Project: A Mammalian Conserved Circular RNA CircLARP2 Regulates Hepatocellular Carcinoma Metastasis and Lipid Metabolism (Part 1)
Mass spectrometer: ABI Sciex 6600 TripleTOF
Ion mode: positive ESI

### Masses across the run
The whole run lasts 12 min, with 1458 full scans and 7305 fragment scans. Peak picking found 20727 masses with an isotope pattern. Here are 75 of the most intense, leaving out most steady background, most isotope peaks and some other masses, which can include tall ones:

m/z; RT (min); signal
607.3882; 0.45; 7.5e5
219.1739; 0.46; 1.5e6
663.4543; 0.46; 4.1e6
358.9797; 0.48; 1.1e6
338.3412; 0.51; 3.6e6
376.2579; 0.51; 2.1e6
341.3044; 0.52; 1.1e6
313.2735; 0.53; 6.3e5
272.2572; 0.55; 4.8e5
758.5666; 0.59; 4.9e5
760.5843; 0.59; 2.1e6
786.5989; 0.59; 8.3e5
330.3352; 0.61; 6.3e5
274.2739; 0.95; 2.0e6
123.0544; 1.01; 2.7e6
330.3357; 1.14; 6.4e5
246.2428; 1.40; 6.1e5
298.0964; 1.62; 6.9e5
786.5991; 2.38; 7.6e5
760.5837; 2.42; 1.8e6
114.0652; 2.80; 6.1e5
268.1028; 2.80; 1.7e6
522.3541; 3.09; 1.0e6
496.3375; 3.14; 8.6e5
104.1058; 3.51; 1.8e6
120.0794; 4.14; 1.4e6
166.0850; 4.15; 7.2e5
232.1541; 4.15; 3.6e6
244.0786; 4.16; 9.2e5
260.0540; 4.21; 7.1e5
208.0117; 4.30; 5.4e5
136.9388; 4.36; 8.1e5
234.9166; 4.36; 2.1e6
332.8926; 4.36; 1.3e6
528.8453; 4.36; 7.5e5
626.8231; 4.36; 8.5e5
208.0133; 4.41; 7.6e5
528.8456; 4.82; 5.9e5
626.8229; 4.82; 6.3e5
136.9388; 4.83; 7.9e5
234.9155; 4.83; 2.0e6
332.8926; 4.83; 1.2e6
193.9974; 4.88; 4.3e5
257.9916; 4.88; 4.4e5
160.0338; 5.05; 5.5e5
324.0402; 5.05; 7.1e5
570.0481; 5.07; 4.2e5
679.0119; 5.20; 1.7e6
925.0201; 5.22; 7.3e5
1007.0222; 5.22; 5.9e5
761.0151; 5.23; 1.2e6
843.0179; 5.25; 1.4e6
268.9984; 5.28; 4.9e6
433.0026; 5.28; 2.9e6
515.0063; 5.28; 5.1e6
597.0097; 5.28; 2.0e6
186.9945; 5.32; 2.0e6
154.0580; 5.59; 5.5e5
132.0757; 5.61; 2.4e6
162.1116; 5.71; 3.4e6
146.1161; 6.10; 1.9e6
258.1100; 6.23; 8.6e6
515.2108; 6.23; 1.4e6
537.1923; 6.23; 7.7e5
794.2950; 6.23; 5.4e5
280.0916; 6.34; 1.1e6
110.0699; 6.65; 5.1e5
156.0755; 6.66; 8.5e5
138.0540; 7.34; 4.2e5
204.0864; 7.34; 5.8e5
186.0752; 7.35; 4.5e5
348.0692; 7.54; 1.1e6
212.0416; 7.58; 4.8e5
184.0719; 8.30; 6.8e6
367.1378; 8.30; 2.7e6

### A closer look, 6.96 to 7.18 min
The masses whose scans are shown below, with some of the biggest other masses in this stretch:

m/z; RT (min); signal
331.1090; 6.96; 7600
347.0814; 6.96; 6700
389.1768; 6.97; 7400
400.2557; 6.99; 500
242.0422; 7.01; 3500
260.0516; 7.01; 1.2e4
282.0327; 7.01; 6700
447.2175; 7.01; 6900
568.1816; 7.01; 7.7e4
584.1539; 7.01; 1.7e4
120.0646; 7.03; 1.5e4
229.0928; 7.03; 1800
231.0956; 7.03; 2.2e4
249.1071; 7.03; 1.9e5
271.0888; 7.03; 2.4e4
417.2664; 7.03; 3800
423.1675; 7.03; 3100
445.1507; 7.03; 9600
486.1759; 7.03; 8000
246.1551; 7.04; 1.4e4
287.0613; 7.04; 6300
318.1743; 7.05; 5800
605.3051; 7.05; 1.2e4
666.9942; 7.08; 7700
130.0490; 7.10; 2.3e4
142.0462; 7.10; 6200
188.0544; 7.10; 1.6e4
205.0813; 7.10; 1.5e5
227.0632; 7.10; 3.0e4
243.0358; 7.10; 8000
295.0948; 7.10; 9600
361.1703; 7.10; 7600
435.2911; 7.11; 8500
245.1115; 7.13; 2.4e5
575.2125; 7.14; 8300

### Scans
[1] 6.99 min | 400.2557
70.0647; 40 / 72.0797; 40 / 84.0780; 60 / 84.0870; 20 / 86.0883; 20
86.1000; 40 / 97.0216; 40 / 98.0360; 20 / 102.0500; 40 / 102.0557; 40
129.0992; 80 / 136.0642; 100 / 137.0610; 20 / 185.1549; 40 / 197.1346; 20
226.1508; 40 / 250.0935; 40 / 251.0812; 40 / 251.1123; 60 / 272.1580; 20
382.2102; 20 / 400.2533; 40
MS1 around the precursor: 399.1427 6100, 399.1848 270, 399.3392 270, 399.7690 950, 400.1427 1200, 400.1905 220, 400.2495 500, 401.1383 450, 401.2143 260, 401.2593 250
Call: Fragments with one fitting formula: 102.0557 C4H8NO2+, 72.0797 C4H10N+, 70.0647 C4H8N+.

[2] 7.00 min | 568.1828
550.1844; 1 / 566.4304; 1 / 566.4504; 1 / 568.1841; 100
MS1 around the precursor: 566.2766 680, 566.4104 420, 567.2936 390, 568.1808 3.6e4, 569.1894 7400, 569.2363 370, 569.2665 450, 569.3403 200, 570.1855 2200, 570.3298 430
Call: Ion formula probably C20H35NNaO16+. Another ion of the same compound would help confirm this.

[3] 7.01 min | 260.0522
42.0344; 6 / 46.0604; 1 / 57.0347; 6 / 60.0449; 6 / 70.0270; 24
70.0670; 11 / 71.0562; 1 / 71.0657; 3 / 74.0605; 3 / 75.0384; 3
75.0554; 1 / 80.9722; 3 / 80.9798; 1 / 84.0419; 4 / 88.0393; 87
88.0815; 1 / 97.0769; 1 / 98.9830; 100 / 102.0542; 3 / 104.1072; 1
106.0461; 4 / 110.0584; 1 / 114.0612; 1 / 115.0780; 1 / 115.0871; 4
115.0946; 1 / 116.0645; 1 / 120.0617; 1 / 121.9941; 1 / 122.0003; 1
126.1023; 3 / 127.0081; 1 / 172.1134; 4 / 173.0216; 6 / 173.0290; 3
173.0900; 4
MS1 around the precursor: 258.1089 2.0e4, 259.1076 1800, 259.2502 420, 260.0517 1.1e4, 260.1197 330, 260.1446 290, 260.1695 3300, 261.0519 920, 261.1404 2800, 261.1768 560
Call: Tentatively glycero-3-phosphoserine, NC(COP(=O)(O)OCC(O)CO)C(=O)O (C6H14NO8P, [M+H]+). (p = 0.62). Likely class: Glycerophospholipids.
Candidates for C6H14NO8P [M+H]+, with the chance of each:
- glycero-3-phosphoserine, NC(COP(=O)(O)OCC(O)CO)C(=O)O 0.62
- NC(COP(=O)(O)OC(CO)CO)C(=O)O 0.06
- not listed 0.32
Peaks:
- 173.0216: C3H10O6P+ (loss of C3H5NO2)
- 98.9830: H4O4P+
- 88.0393: C3H6NO2+
- 60.0449: C2H6NO+
- 57.0347: C3H5O+
- 42.0344: C2H4N+

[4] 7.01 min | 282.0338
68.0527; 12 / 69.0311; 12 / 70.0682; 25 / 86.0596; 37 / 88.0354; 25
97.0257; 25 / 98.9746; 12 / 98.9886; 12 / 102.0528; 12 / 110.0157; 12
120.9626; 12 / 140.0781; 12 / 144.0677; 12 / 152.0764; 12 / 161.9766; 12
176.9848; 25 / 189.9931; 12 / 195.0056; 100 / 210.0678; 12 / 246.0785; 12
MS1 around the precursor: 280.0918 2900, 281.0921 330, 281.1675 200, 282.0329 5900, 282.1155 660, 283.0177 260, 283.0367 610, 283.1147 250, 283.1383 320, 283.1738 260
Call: Elutes with scan 3, and together they fit one molecule, C6H14NO8P, as [M+H]+ there and [M+Na]+ here. The ion is then C6H14NNaO8P+.

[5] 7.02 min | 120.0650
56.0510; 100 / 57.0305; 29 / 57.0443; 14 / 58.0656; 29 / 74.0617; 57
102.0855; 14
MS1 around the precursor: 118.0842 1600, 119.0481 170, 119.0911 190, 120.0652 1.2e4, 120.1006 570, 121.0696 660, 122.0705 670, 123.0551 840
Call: Ion formula probably C4H10NO3+. This spectrum alone may not be enough to confirm it. Some main peaks are unassigned, so the spectrum may be mixed.

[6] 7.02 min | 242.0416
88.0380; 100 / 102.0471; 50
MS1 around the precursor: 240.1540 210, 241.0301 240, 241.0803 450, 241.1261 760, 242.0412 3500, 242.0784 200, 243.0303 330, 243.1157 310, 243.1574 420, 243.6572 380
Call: Ion formula C6H13NO7P+; adduct and structure open. Another ion of the same compound would help confirm this. (p = 0.96).
Peaks:
- 88.0380: C3H6NO2+

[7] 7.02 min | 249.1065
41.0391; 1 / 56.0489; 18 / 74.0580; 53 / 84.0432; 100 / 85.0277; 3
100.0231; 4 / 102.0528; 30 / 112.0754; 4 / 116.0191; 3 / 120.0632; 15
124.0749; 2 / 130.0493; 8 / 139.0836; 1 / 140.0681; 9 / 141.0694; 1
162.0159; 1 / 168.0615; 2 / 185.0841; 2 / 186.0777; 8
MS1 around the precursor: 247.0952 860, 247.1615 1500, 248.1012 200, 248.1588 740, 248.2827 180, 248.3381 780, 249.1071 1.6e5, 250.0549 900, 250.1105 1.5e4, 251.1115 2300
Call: Ion formula probably C9H17N2O6+. Another ion of the same compound would help confirm this. (p = 0.64).
Peaks:
- 130.0493: C5H8NO3+
- 84.0432: C4H6NO+
- 56.0489: C3H6N+

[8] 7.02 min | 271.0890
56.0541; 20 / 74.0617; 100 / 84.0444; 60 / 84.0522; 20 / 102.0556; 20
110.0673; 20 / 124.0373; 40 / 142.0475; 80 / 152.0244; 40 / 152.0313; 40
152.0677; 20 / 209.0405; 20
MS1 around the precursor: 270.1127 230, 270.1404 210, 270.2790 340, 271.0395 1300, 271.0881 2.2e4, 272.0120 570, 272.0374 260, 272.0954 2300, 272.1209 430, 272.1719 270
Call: Elutes with scan 7, and together they fit one molecule, C9H16N2O6, as [M+H]+ there and [M+Na]+ here. The ion is then C9H16N2NaO6+.
Candidates for C9H16N2O6 [M+Na]+, with the chance of each:
- gamma-glutamylthreonine, CC(O)C(NC(=O)CCC(N)C(=O)O)C(=O)O 0.49
- not listed 0.51
Peaks:
- 209.0405: C8H10NaO5+ (loss of CH6N2O)
- 152.0677: C6H11NNaO2+
- 152.0313: C5H7NNaO3+
- 142.0475: C4H9NNaO3+
- 124.0373: C4H7NNaO2+
- 102.0556: C4H8NO2+
- 84.0444: C4H6NO+

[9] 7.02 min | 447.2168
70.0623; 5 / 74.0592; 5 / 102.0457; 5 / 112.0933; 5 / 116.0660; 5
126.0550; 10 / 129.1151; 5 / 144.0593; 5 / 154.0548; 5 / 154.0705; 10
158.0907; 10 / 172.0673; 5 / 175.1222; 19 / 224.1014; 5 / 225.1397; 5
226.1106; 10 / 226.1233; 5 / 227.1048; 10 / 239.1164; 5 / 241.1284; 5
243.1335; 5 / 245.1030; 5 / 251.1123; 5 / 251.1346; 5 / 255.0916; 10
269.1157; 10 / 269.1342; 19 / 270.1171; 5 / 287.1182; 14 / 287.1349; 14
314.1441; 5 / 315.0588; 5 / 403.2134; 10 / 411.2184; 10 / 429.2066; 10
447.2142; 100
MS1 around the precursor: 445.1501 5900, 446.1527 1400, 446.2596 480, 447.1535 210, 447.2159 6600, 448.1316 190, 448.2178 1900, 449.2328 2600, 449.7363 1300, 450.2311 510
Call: Mass differences fit H2O to 429.2066. Fragments with one fitting formula: 74.0592 C3H8NO+.

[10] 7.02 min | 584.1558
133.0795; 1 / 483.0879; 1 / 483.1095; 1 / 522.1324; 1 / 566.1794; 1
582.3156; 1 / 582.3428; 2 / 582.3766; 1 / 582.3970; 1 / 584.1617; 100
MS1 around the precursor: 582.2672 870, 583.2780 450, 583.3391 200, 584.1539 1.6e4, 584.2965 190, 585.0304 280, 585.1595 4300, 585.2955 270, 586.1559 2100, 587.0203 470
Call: Ion formula probably C20H35KNO16+. Another ion of the same compound would help confirm this.

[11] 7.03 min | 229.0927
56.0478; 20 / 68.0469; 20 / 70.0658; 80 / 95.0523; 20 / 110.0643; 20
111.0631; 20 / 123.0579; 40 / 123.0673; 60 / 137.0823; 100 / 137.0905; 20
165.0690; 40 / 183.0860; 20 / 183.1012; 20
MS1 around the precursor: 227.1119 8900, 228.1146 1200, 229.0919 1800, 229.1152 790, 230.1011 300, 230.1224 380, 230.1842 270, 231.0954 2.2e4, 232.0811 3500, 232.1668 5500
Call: Mass differences fit CH2O2 to 183.0860. Fragments with one fitting formula: 70.0658 C4H8N+. Ranked ion formulas (unconfirmed): C8H13N4O4+ 0.43.

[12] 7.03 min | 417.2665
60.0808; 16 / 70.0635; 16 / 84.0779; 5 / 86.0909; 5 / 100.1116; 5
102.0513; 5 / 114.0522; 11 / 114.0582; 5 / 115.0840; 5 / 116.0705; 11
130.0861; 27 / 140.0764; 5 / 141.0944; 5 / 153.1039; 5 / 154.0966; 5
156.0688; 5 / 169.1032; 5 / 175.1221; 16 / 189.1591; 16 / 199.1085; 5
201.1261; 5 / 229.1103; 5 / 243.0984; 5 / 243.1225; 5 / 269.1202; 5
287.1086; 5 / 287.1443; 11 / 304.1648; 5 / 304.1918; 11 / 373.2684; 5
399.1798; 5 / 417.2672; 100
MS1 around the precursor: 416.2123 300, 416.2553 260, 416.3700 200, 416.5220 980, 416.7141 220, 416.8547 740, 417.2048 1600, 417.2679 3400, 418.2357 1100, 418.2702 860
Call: Fragments with one fitting formula: 116.0705 C5H10NO2+, 100.1116 C6H14N+, 60.0808 C3H10N+.

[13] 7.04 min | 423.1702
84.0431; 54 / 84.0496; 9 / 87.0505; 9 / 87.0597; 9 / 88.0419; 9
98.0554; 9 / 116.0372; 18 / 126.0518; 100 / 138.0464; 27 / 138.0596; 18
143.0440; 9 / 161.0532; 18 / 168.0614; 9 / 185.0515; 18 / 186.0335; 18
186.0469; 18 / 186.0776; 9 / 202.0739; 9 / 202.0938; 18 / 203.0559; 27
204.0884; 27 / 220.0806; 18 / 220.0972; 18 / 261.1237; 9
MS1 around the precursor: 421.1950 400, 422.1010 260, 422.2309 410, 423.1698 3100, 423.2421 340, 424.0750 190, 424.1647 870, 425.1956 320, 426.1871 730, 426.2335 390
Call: Ion formula probably C15H27N4O10+. (p = 0.65).
Candidates for C15H26N4O10 [M+H]+, with the chance of each:
- CC(=O)NC1C(NC(=O)CC(N)C(=O)NC(CO)C(=O)O)OC(CO)C(O)C1O (in silico) 0.08
- CC(=O)NC1C(NC(=O)CC(NC(=O)C(N)CO)C(=O)O)OC(CO)C(O)C1O (in silico) 0.03
- not listed 0.89
Peaks:
- 261.1237: C14H17N2O3+
- 220.0972: C12H14NO3+
- 220.0806: C8H14NO6+
- 168.0614: C3H10N3O5+
- 143.0440: C5H7N2O3+

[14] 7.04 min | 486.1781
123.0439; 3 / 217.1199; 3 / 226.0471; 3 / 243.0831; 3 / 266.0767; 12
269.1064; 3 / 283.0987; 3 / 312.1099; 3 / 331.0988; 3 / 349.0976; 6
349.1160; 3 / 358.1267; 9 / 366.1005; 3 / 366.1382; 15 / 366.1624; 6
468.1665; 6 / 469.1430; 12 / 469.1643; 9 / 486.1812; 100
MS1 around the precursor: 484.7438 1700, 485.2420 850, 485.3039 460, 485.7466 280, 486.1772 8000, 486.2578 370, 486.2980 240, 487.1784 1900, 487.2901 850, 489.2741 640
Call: Mass differences fit H2O to 468.1665, C8H13NO5 to 283.0987.

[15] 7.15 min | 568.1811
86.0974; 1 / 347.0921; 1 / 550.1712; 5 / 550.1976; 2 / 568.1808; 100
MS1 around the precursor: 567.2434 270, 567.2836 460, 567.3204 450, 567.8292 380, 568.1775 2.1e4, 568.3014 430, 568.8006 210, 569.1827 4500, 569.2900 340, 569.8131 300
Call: C20H35NNaO16+; most likely C20H35NO16 as [M+Na]+. No structure assigned. Another ion of the same compound would help confirm this. (p = 0.74).
Peaks:
- 568.1808: C20H35NNaO16+ precursor
- 550.1712: C20H33NNaO15+ (loss of H2O)
- 347.0921: C12H20NaO10+
- 86.0974: C5H12N+

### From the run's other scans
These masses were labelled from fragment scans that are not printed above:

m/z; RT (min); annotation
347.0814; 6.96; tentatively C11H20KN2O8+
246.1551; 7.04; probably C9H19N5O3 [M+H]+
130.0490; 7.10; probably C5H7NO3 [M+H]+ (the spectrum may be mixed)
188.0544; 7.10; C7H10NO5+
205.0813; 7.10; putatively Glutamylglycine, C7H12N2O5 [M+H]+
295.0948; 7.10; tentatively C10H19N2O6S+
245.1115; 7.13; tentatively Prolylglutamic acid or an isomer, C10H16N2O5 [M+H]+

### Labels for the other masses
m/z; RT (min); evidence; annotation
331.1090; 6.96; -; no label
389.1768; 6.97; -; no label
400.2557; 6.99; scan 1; no label
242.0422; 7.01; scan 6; probably C6H13NO7P+
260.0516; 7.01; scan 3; tentatively glycero-3-phosphoserine, C6H14NO8P [M+H]+
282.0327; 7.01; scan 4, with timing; probably [M+Na]+ of the molecule that gives 260.0516 (tentatively glycero-3-phosphoserine)
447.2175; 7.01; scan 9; no label
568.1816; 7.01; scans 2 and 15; probably C20H35NO16 [M+Na]+
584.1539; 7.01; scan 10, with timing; probably [M+K]+ of the molecule that gives 568.1816 (C20H35NO16)
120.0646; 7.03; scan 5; tentatively C4H10NO3+ (the spectrum may be mixed)
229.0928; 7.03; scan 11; no label
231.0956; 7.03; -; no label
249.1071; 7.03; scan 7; tentatively C9H17N2O6+, which with 271.0888 and 287.0613 fits [M+H]+ of C9H16N2O6
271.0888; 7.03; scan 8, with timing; probably [M+Na]+ of the molecule that gives 249.1071 (tentatively C9H16N2O6)
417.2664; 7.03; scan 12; no label
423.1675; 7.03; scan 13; tentatively C15H27N4O10+
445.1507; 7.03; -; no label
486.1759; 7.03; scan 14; no label
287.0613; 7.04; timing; probably [M+K]+ of the molecule that gives 249.1071 (tentatively C9H16N2O6)
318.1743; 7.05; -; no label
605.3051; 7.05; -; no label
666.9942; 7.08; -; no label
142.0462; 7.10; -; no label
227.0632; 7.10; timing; probably [M+Na]+ of the molecule that gives 205.0813 (putatively Glutamylglycine)
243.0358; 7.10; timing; probably [M+K]+ of the molecule that gives 205.0813 (putatively Glutamylglycine)
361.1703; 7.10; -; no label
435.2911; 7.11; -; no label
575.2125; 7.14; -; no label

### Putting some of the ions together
- At 7.01 min, 2 masses probably come from one molecule, tentatively glycero-3-phosphoserine (C6H14NO8P): 260.0516 [M+H]+ and 282.0327 [M+Na]+.
- At 7.01 min, 2 masses probably come from one molecule, C20H35NO16: 568.1816 [M+Na]+ and 584.1539 [M+K]+.
- At 7.03 min, 3 masses probably come from one molecule, C9H16N2O6: 249.1071 [M+H]+, 271.0888 [M+Na]+ and 287.0613 [M+K]+.
- At 7.10 min, 3 masses probably come from one molecule, putatively Glutamylglycine (C7H12N2O5): 205.0813 [M+H]+, 227.0632 [M+Na]+ and 243.0358 [M+K]+.